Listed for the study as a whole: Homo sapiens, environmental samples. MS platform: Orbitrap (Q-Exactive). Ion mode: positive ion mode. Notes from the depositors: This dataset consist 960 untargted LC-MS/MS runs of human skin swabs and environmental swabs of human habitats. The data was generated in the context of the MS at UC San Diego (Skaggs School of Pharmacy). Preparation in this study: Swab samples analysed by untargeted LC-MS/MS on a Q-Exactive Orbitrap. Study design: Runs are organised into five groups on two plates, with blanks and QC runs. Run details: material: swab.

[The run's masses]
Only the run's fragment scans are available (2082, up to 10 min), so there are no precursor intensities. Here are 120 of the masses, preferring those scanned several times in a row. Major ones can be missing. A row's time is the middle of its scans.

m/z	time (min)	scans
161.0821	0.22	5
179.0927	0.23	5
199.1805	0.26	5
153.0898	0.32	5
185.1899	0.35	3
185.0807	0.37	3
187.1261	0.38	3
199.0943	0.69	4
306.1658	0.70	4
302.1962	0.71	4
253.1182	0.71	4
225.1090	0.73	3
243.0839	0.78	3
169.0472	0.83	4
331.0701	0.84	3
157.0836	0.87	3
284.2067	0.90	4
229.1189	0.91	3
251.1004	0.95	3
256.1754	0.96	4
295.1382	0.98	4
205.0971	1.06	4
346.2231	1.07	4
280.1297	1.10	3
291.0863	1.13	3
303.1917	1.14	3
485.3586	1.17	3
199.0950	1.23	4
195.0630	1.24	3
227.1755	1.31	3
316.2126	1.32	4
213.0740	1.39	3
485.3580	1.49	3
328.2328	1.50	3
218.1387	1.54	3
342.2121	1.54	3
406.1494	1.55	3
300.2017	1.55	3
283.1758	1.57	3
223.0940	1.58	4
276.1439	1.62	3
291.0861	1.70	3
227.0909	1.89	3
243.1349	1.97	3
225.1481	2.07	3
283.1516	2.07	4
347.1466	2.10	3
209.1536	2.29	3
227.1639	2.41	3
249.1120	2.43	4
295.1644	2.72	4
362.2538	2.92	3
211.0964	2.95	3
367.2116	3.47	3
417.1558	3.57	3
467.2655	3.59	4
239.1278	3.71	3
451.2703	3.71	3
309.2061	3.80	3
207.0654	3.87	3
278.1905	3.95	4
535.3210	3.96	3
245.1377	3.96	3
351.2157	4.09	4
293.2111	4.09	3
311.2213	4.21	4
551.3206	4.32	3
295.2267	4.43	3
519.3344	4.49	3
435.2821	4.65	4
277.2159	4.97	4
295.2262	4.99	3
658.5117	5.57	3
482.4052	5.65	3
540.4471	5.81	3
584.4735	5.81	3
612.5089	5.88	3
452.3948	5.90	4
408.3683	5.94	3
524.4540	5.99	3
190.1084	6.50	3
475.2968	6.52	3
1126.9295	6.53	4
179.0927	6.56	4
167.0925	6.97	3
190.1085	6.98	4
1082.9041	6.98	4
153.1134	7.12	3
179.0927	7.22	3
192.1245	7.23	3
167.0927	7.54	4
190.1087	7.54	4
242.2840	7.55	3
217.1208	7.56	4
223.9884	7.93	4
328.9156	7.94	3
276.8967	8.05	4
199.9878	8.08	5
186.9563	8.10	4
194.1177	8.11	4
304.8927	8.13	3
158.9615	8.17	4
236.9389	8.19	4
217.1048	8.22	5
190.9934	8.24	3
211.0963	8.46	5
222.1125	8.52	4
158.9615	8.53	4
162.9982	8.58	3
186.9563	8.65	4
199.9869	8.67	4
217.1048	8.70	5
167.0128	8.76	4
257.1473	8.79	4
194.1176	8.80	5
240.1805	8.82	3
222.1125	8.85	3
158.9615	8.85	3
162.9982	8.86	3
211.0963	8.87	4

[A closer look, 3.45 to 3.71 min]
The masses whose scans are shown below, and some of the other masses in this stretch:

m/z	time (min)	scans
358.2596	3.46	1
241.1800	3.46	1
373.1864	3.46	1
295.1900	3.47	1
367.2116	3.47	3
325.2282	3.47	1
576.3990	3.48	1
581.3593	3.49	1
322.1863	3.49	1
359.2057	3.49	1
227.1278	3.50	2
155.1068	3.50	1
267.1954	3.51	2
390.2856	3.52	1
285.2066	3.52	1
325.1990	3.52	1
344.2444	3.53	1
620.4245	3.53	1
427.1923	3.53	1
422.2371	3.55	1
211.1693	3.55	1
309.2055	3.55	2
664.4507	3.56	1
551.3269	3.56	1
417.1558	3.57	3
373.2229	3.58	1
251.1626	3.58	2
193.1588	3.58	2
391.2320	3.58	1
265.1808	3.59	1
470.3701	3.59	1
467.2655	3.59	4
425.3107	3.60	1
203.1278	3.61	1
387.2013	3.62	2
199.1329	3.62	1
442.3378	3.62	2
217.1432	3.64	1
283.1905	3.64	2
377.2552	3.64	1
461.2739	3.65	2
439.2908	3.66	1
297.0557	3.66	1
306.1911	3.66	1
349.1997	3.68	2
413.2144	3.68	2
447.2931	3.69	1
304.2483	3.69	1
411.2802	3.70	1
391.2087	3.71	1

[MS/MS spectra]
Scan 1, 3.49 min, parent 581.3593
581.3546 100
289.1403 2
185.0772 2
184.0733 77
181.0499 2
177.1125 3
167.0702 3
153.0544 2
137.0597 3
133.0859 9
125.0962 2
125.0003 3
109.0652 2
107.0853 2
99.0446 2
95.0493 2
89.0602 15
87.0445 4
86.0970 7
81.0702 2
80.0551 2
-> Low-mass fragments fit 133.0859 C6H13O3+, 89.0602 C4H9O2+, 86.0970 C5H12N+.

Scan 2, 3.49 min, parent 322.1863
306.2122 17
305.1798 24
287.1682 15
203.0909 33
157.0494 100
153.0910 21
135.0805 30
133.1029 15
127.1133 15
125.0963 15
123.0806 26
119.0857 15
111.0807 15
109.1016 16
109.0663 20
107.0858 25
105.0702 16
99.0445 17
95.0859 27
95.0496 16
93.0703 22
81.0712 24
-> Low-mass fragments fit 125.0963 C8H13O+, 119.0857 C9H11+, 111.0807 C7H11O+, 109.1016 C8H13+, 107.0858 C8H11+, 105.0702 C8H9+, 99.0445 C5H7O2+, 95.0859 C7H11+, 95.0496 C6H7O+, 93.0703 C7H9+.

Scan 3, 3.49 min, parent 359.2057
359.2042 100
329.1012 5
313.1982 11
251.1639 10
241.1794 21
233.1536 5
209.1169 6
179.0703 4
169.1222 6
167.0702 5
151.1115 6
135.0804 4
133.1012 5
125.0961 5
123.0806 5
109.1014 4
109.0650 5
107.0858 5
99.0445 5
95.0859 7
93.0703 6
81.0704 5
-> Low-mass fragments fit 169.1222 C10H17O2+, 135.0804 C9H11O+, 133.1012 C10H13+, 125.0961 C8H13O+, 123.0806 C8H11O+, 109.1014 C8H13+, 109.0650 C7H9O+, 107.0858 C8H11+, 99.0445 C5H7O2+, 95.0859 C7H11+, 93.0703 C7H9+, 81.0704 C6H9+.

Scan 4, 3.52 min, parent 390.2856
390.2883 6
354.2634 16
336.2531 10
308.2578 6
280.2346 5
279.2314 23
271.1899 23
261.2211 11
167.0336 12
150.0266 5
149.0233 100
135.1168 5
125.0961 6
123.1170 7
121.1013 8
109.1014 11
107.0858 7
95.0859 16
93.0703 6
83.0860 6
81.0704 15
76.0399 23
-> Ion C20H40NO6+, likely [M+H]+ of C20H39NO6; structure open. This scan alone may not settle the call.
Possible structures for C20H39NO6 [M+H]+ (probability): O=C(O)CNC(=O)CCCCCCCC(O)C(O)CCCCCCCCO (in silico) 0.11; something else 0.89
Peak assignments: 390.2883 precursor; 354.2634 C20H36NO4+ loss of 2 H2O; 336.2531 C20H34NO3+ loss of 3 H2O; 279.2314 C18H31O2+; 271.1899 C15H27O4+ loss of C5H13NO2; 261.2211 C18H29O+; 167.0336 C8H7O4+; 149.0233 C8H5O3+; 135.1168 C10H15+; 125.0961 C8H13O+; 123.1170 C9H15+; 121.1013 C9H13+; 109.1014 C8H13+; 107.0858 C8H11+; 95.0859 C7H11+; 93.0703 C7H9+; 83.0860 C6H11+; 81.0704 C6H9+; 76.0399 C2H6NO2+

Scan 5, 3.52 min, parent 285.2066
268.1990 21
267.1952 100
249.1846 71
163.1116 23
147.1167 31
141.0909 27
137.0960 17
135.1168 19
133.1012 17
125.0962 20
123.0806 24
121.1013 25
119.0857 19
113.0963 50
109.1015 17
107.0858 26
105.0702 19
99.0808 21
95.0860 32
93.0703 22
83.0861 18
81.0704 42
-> Ion C16H29O4+, likely [M+H]+ of C16H28O4; structure open.
Peak assignments: 267.1952 C16H27O3+ loss of H2O; 249.1846 C16H25O2+ loss of 2 H2O; 147.1167 C11H15+; 141.0909 C8H13O2+ loss of C8H16O2; 137.0960 C9H13O+ loss of C7H16O3; 135.1168 C10H15+ loss of C6H14O4; 133.1012 C10H13+; 125.0962 C8H13O+ loss of C8H16O3; 123.0806 C8H11O+ loss of C8H18O3; 121.1013 C9H13+ loss of C7H16O4; 119.0857 C9H11+; 113.0963 C7H13O+ loss of C9H16O3; 109.1015 C8H13+ loss of C8H16O4; 107.0858 C8H11+ loss of C8H18O4; 105.0702 C8H9+; 99.0808 C6H11O+ loss of C10H18O3; 95.0860 C7H11+ loss of C9H18O4; 93.0703 C7H9+ loss of C9H20O4; 83.0861 C6H11+; 81.0704 C6H9+

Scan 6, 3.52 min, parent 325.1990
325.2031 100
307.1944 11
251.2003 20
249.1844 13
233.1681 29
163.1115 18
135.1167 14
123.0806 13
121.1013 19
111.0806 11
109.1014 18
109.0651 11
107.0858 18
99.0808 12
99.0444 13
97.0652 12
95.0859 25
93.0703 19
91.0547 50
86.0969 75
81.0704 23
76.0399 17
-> Mass differences fit C2H2O3 to 251.2003. Low-mass fragments fit 135.1167 C10H15+, 123.0806 C8H11O+, 121.1013 C9H13+, 111.0806 C7H11O+, 109.1014 C8H13+, 109.0651 C7H9O+, 107.0858 C8H11+, 99.0808 C6H11O+, 99.0444 C5H7O2+, 97.0652 C6H9O+, 95.0859 C7H11+, 93.0703 C7H9+, 91.0547 C7H7+, 86.0969 C5H12N+, 81.0704 C6H9+, 76.0399 C2H6NO2+.

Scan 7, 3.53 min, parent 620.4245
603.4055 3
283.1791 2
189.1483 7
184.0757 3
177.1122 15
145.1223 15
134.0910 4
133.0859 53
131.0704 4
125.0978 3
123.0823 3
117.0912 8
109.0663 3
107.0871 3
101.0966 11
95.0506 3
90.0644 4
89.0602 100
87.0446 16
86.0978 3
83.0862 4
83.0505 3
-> Low-mass fragments fit 145.1223 C8H17O2+, 133.0859 C6H13O3+, 117.0912 C6H13O2+, 101.0966 C6H13O+, 89.0602 C4H9O2+, 87.0446 C4H7O2+.

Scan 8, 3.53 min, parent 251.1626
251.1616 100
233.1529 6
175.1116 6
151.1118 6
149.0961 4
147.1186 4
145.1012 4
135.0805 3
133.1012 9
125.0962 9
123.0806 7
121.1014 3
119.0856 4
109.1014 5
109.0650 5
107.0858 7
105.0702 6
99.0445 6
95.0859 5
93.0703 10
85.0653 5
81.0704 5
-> Mass differences fit H2O to 233.1529. Low-mass fragments fit 151.1118 C10H15O+, 149.0961 C10H13O+, 145.1012 C11H13+, 135.0805 C9H11O+, 133.1012 C10H13+, 125.0962 C8H13O+, 123.0806 C8H11O+, 121.1014 C9H13+, 119.0856 C9H11+, 109.1014 C8H13+, 109.0650 C7H9O+, 107.0858 C8H11+, 105.0702 C8H9+, 99.0445 C5H7O2+, 95.0859 C7H11+, 85.0653 C5H9O+, 81.0704 C6H9+.

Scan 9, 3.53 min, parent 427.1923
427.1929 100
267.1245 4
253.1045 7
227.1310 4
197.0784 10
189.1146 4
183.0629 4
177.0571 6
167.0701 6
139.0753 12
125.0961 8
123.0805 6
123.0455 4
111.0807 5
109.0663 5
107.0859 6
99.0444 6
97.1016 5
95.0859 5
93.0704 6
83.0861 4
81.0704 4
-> Tentative composition C19H32NaO9+. This scan alone may not settle the call.
Peak assignments: 427.1929 precursor; 253.1045 C11H18NaO5+ loss of C8H14O4; 197.0784 C8H14NaO4+; 183.0629 C7H12NaO4+; 167.0701 C9H11O3+; 139.0753 C8H11O2+; 125.0961 C8H13O+; 123.0805 C8H11O+; 111.0807 C7H11O+; 107.0859 C8H11+; 99.0444 C5H7O2+; 97.1016 C7H13+; 95.0859 C7H11+; 93.0704 C7H9+; 83.0861 C6H11+; 81.0704 C6H9+

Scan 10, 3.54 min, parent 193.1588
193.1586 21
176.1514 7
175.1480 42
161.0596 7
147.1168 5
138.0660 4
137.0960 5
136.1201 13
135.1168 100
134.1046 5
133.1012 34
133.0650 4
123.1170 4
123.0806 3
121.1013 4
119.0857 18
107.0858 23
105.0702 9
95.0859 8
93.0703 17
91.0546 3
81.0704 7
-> Ion C13H21O+, likely [M+H]+ of C13H20O; structure open.
Possible structures for C13H20O [M+H]+ (probability): Ionone, CC(=O)C=CC1C(C)=CCCC1(C)C 0.10; 1-(3-methyl-6-prop-1-en-2-ylcyclohex-2-en-1-yl)propan-2-one, C=C(C)C1CCC(C)=CC1CC(C)=O 0.05; pseudoionone, CC(=O)C=CC=C(C)CCC=C(C)C 0.04; something else 0.81
Peak assignments: 193.1586 precursor; 175.1480 C13H19+ loss of H2O; 147.1168 C11H15+ loss of C2H6O; 137.0960 C9H13O+ loss of C4H8; 135.1168 C10H15+ loss of C3H6O; 133.1012 C10H13+ loss of C3H8O; 123.1170 C9H15+ loss of C4H6O; 121.1013 C9H13+ loss of C4H8O; 119.0857 C9H11+ loss of C4H10O; 107.0858 C8H11+ loss of C5H10O; 105.0702 C8H9+ loss of C5H12O; 95.0859 C7H11+ loss of C6H10O; 93.0703 C7H9+ loss of C6H12O; 81.0704 C6H9+ loss of C7H12O

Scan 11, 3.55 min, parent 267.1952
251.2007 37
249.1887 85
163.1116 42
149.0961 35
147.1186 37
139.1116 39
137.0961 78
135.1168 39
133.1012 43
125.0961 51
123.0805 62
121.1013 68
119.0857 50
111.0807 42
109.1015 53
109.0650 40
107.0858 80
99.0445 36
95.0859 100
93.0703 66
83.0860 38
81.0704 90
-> Appears at about the same time as scan 5, and the two masses fit one molecule, C16H28O4, as [M+H]+ there and [M+H-H2O]+ here. Going by this scan only: Low-mass fragments fit 149.0961 C10H13O+, 139.1116 C9H15O+, 137.0961 C9H13O+, 135.1168 C10H15+, 133.1012 C10H13+, 125.0961 C8H13O+, 123.0805 C8H11O+, 121.1013 C9H13+, 119.0857 C9H11+, 111.0807 C7H11O+, 109.1015 C8H13+, 109.0650 C7H9O+, 107.0858 C8H11+, 99.0445 C5H7O2+, 95.0859 C7H11+, 93.0703 C7H9+, 83.0860 C6H11+, 81.0704 C6H9+.

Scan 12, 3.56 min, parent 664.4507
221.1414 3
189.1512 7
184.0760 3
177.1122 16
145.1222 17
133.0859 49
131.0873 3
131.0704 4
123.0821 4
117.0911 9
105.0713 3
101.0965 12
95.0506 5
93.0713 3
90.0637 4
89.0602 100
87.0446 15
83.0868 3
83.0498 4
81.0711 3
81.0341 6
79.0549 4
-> Ion C30H66NO14+, likely [M+NH4]+ of C30H62O14; structure open. This scan alone may not settle the call.
Possible structures for C30H62O14 [M+NH4]+ (probability): CCCCOCCOCCOCCOCCOCCOCCOCCOCCOCCOCCOCCOCCOCCO (in silico) 0.15; CC(C)COCCOCCOCCOCCOCCOCCOCCOCCOCCOCCOCCOCCOCCO 0.04; something else 0.81
Peak assignments: 177.1122 C8H17O4+; 145.1222 C8H17O2+; 133.0859 C6H13O3+; 117.0911 C6H13O2+; 101.0965 C6H13O+; 89.0602 C4H9O2+; 87.0446 C4H7O2+; 81.0341 C5H5O+; 79.0549 C6H7+

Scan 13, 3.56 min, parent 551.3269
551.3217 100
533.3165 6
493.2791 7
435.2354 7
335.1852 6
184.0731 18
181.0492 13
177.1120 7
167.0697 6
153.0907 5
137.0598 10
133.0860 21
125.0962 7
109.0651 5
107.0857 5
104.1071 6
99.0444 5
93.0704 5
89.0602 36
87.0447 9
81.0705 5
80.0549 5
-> Mass differences fit H2O to 533.3165. Low-mass fragments fit 133.0860 C6H13O3+, 125.0962 C8H13O+, 109.0651 C7H9O+, 107.0857 C8H11+, 104.1071 C5H14NO+, 99.0444 C5H7O2+, 93.0704 C7H9+, 89.0602 C4H9O2+, 87.0447 C4H7O2+, 81.0705 C6H9+.

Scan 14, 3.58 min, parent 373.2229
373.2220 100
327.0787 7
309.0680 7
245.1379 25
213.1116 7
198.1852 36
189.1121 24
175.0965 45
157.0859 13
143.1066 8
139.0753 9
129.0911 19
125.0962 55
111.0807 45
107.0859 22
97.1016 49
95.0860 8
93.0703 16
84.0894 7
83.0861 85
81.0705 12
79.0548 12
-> Tentative composition C19H33O7+. This scan alone may not settle the call.
Peak assignments: 373.2220 precursor; 245.1379 C12H21O5+ loss of C7H12O2; 213.1116 C11H17O4+ loss of C8H16O3; 189.1121 C9H17O4+ loss of C10H16O3; 175.0965 C8H15O4+ loss of C11H18O3; 157.0859 C8H13O3+; 143.1066 C8H15O2+; 139.0753 C8H11O2+; 129.0911 C7H13O2+; 125.0962 C8H13O+; 111.0807 C7H11O+; 107.0859 C8H11+; 97.1016 C7H13+; 95.0860 C7H11+; 93.0703 C7H9+; 83.0861 C6H11+; 81.0705 C6H9+; 79.0548 C6H7+

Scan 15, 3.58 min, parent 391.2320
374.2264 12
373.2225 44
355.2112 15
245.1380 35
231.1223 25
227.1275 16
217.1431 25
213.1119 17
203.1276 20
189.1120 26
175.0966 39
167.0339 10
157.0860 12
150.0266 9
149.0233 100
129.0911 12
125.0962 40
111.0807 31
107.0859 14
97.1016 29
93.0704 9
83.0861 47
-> Tentative composition C19H35O8+.
Peak assignments: 373.2225 C19H33O7+ loss of H2O; 355.2112 C19H31O6+ loss of 2 H2O; 245.1380 C12H21O5+ loss of C7H14O3; 231.1223 C11H19O5+ loss of C8H16O3; 227.1275 C12H19O4+ loss of C7H16O4; 217.1431 C11H21O4+ loss of C8H14O4; 213.1119 C11H17O4+ loss of C8H18O4; 203.1276 C10H19O4+ loss of C9H16O4; 189.1120 C9H17O4+; 175.0966 C8H15O4+; 167.0339 C8H7O4+; 157.0860 C8H13O3+; 149.0233 C8H5O3+; 129.0911 C7H13O2+; 125.0962 C8H13O+; 111.0807 C7H11O+; 107.0859 C8H11+; 97.1016 C7H13+; 93.0704 C7H9+; 83.0861 C6H11+

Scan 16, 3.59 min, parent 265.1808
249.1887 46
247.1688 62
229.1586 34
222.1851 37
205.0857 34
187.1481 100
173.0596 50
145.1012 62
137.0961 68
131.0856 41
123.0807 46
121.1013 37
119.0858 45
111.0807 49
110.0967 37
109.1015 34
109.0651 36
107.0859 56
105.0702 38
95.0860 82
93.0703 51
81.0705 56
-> Low-mass fragments fit 145.1012 C11H13+, 137.0961 C9H13O+, 131.0856 C10H11+, 123.0807 C8H11O+, 121.1013 C9H13+, 119.0858 C9H11+, 111.0807 C7H11O+, 109.1015 C8H13+, 109.0651 C7H9O+, 107.0859 C8H11+, 105.0702 C8H9+, 95.0860 C7H11+, 93.0703 C7H9+, 81.0705 C6H9+.

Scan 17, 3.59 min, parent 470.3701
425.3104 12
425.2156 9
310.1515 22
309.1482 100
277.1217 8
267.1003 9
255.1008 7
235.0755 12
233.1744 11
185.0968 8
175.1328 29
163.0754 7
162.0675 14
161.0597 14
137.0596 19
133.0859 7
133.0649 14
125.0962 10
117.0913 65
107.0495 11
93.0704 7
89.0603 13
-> Tentative composition C23H52NO8+. This scan alone may not settle the call.
Possible structures for C23H48O8 [M+NH4]+ (probability): CCOCC(C)OCC(C)OCC(C)OCC(C)OCC(C)OCC(C)OCC(C)O 0.24; CCOC(C)COC(C)COC(C)COC(C)COC(C)COC(C)COC(C)CO 0.06; something else 0.70
Peak assignments: 425.3104 C21H45O8+ loss of C2H7N; 233.1744 C12H25O4+; 185.0968 C13H13O+; 175.1328 C9H19O3+; 163.0754 C10H11O2+; 162.0675 C10H10O2+•; 161.0597 C10H9O2+; 137.0596 C8H9O2+; 133.0859 C6H13O3+; 133.0649 C9H9O+; 125.0962 C8H13O+; 117.0913 C6H13O2+; 107.0495 C7H7O+; 93.0704 C7H9+; 89.0603 C4H9O2+

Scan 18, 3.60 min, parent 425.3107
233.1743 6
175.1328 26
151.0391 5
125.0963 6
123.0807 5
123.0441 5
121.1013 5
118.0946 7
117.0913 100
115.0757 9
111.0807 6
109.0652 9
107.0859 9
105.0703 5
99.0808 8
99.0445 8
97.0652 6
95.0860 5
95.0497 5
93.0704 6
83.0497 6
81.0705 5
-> [M+H]+ of C21H44O8; probably PPG (7), CC(O)COC(C)COC(C)COC(C)COC(C)COC(C)COC(C)CO or a near isomer.
Possible structures for C21H44O8 [M+H]+ (probability): PPG (7), CC(O)COC(C)COC(C)COC(C)COC(C)COC(C)COC(C)CO 0.34; OCCCOCCCOCCCOCCCOCCCOCCCOCCCO 0.05; CC(O)COCC(C)OCC(C)OCC(C)OCC(C)OCC(C)OCC(C)O 0.04; something else 0.57
Peak assignments: 233.1743 C12H25O4+ loss of C9H20O4; 175.1328 C9H19O3+; 151.0391 C8H7O3+; 125.0963 C8H13O+; 123.0807 C8H11O+; 123.0441 C7H7O2+; 121.1013 C9H13+; 117.0913 C6H13O2+; 115.0757 C6H11O2+; 111.0807 C7H11O+; 109.0652 C7H9O+; 107.0859 C8H11+; 105.0703 C8H9+; 99.0808 C6H11O+; 99.0445 C5H7O2+; 97.0652 C6H9O+; 95.0860 C7H11+; 95.0497 C6H7O+; 93.0704 C7H9+; 83.0497 C5H7O+; 81.0705 C6H9+

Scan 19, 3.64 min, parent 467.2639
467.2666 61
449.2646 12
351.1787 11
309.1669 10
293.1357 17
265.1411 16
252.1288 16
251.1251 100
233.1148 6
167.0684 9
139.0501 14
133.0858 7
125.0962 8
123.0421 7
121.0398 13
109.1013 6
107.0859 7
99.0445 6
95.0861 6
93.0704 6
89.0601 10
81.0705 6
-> Tentative composition C25H39O8+. This scan alone may not settle the call. Some main peaks are unassigned, so the spectrum may be mixed.

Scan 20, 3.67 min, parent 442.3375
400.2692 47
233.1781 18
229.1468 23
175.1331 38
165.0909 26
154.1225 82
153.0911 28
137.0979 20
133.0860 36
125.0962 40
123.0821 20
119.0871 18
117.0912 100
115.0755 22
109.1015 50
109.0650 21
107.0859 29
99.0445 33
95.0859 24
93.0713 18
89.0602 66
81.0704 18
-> Elutes with scan 18, and together they fit one molecule, C21H44O8, as [M+H]+ there and [M+NH4]+ here. So this ion is probably C21H48NO8+.
Peak assignments: 233.1781 C15H23NO+•; 175.1331 C9H19O3+; 165.0909 C10H13O2+; 154.1225 C9H16NO+; 153.0911 C9H13O2+; 133.0860 C6H13O3+; 125.0962 C8H13O+; 117.0912 C6H13O2+; 115.0755 C6H11O2+; 109.1015 C8H13+; 109.0650 C7H9O+; 107.0859 C8H11+; 99.0445 C5H7O2+; 95.0859 C7H11+; 89.0602 C4H9O2+; 81.0704 C6H9+

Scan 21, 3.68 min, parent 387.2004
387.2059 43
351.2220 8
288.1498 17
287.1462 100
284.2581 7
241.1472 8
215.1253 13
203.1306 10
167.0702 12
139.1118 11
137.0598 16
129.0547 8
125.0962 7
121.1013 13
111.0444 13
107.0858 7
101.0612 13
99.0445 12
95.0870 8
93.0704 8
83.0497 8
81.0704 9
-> Low-mass fragments fit 139.1118 C9H15O+, 129.0547 C6H9O3+, 125.0962 C8H13O+, 121.1013 C9H13+, 111.0444 C6H7O2+, 107.0858 C8H11+, 99.0445 C5H7O2+, 93.0704 C7H9+, 83.0497 C5H7O+, 81.0704 C6H9+.

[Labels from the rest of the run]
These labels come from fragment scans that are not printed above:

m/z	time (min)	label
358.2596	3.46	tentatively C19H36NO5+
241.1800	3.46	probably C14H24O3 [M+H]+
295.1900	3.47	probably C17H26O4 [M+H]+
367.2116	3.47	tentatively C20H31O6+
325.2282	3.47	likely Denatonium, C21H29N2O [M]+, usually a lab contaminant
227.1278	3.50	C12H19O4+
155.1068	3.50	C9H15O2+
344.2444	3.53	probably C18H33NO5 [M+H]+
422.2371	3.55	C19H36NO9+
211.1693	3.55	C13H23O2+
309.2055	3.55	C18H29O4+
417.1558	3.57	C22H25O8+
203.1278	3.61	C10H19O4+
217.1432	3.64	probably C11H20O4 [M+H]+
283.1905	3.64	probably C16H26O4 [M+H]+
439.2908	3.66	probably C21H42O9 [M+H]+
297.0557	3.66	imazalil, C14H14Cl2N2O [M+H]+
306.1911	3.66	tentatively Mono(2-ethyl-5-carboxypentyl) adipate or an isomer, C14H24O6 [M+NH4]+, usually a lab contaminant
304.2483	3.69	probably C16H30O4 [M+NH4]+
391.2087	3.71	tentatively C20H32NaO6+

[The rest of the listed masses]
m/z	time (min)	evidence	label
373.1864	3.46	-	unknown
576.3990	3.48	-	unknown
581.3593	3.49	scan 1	unknown
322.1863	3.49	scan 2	unknown
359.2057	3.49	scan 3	unknown
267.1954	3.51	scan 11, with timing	probably [M+H-H2O]+ of the molecule that gives 285.2066 (C16H28O4)
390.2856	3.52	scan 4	probably C20H39NO6 [M+H]+
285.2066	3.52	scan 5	probably C16H28O4 [M+H]+
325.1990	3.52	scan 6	unknown
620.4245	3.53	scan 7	unknown
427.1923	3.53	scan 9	tentatively C19H32NaO9+
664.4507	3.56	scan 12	probably C30H62O14 [M+NH4]+
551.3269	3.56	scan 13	unknown
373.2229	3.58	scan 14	tentatively C19H33O7+
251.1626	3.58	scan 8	unknown
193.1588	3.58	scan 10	probably C13H20O [M+H]+
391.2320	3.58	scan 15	tentatively C19H35O8+
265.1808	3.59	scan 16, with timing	probably [M+H-H2O]+ of the molecule that gives 283.1905 (C16H26O4)
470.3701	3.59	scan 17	tentatively C23H52NO8+
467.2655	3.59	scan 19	tentatively C25H39O8+ (the spectrum may be mixed)
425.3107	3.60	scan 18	likely PPG (7) or an isomer, C21H44O8 [M+H]+, usually a lab contaminant
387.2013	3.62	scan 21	unknown
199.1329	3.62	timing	probably [M+H-H2O]+ of the molecule that gives 217.1432 (C11H20O4)
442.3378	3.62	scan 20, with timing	probably [M+NH4]+ of the molecule that gives 425.3107 (likely PPG (7) or an isomer), usually a lab contaminant
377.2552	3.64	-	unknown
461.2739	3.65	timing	probably [M+Na]+ of the molecule that gives 439.2908 (C21H42O9)
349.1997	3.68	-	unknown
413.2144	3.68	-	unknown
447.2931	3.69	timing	probably [M+Na]+ of the molecule that gives 425.3107 (likely PPG (7) or an isomer), usually a lab contaminant
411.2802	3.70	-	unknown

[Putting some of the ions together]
- At 3.52 min, 2 masses probably come from one molecule, C16H28O4: 285.2066 [M+H]+ and 267.1954 [M+H-H2O]+.
- At 3.60 min, 3 masses probably come from one molecule, likely PPG (7) or an isomer (C21H44O8), usually a lab contaminant: 425.3107 [M+H]+, 447.2931 [M+Na]+ and 442.3378 [M+NH4]+.
- At 3.64 min, 2 masses probably come from one molecule, C11H20O4: 217.1432 [M+H]+ and 199.1329 [M+H-H2O]+.
- At 3.64 min, 2 masses probably come from one molecule, C16H26O4: 283.1905 [M+H]+ and 265.1808 [M+H-H2O]+.
- At 3.66 min, 2 masses probably come from one molecule, C21H42O9: 439.2908 [M+H]+ and 461.2739 [M+Na]+.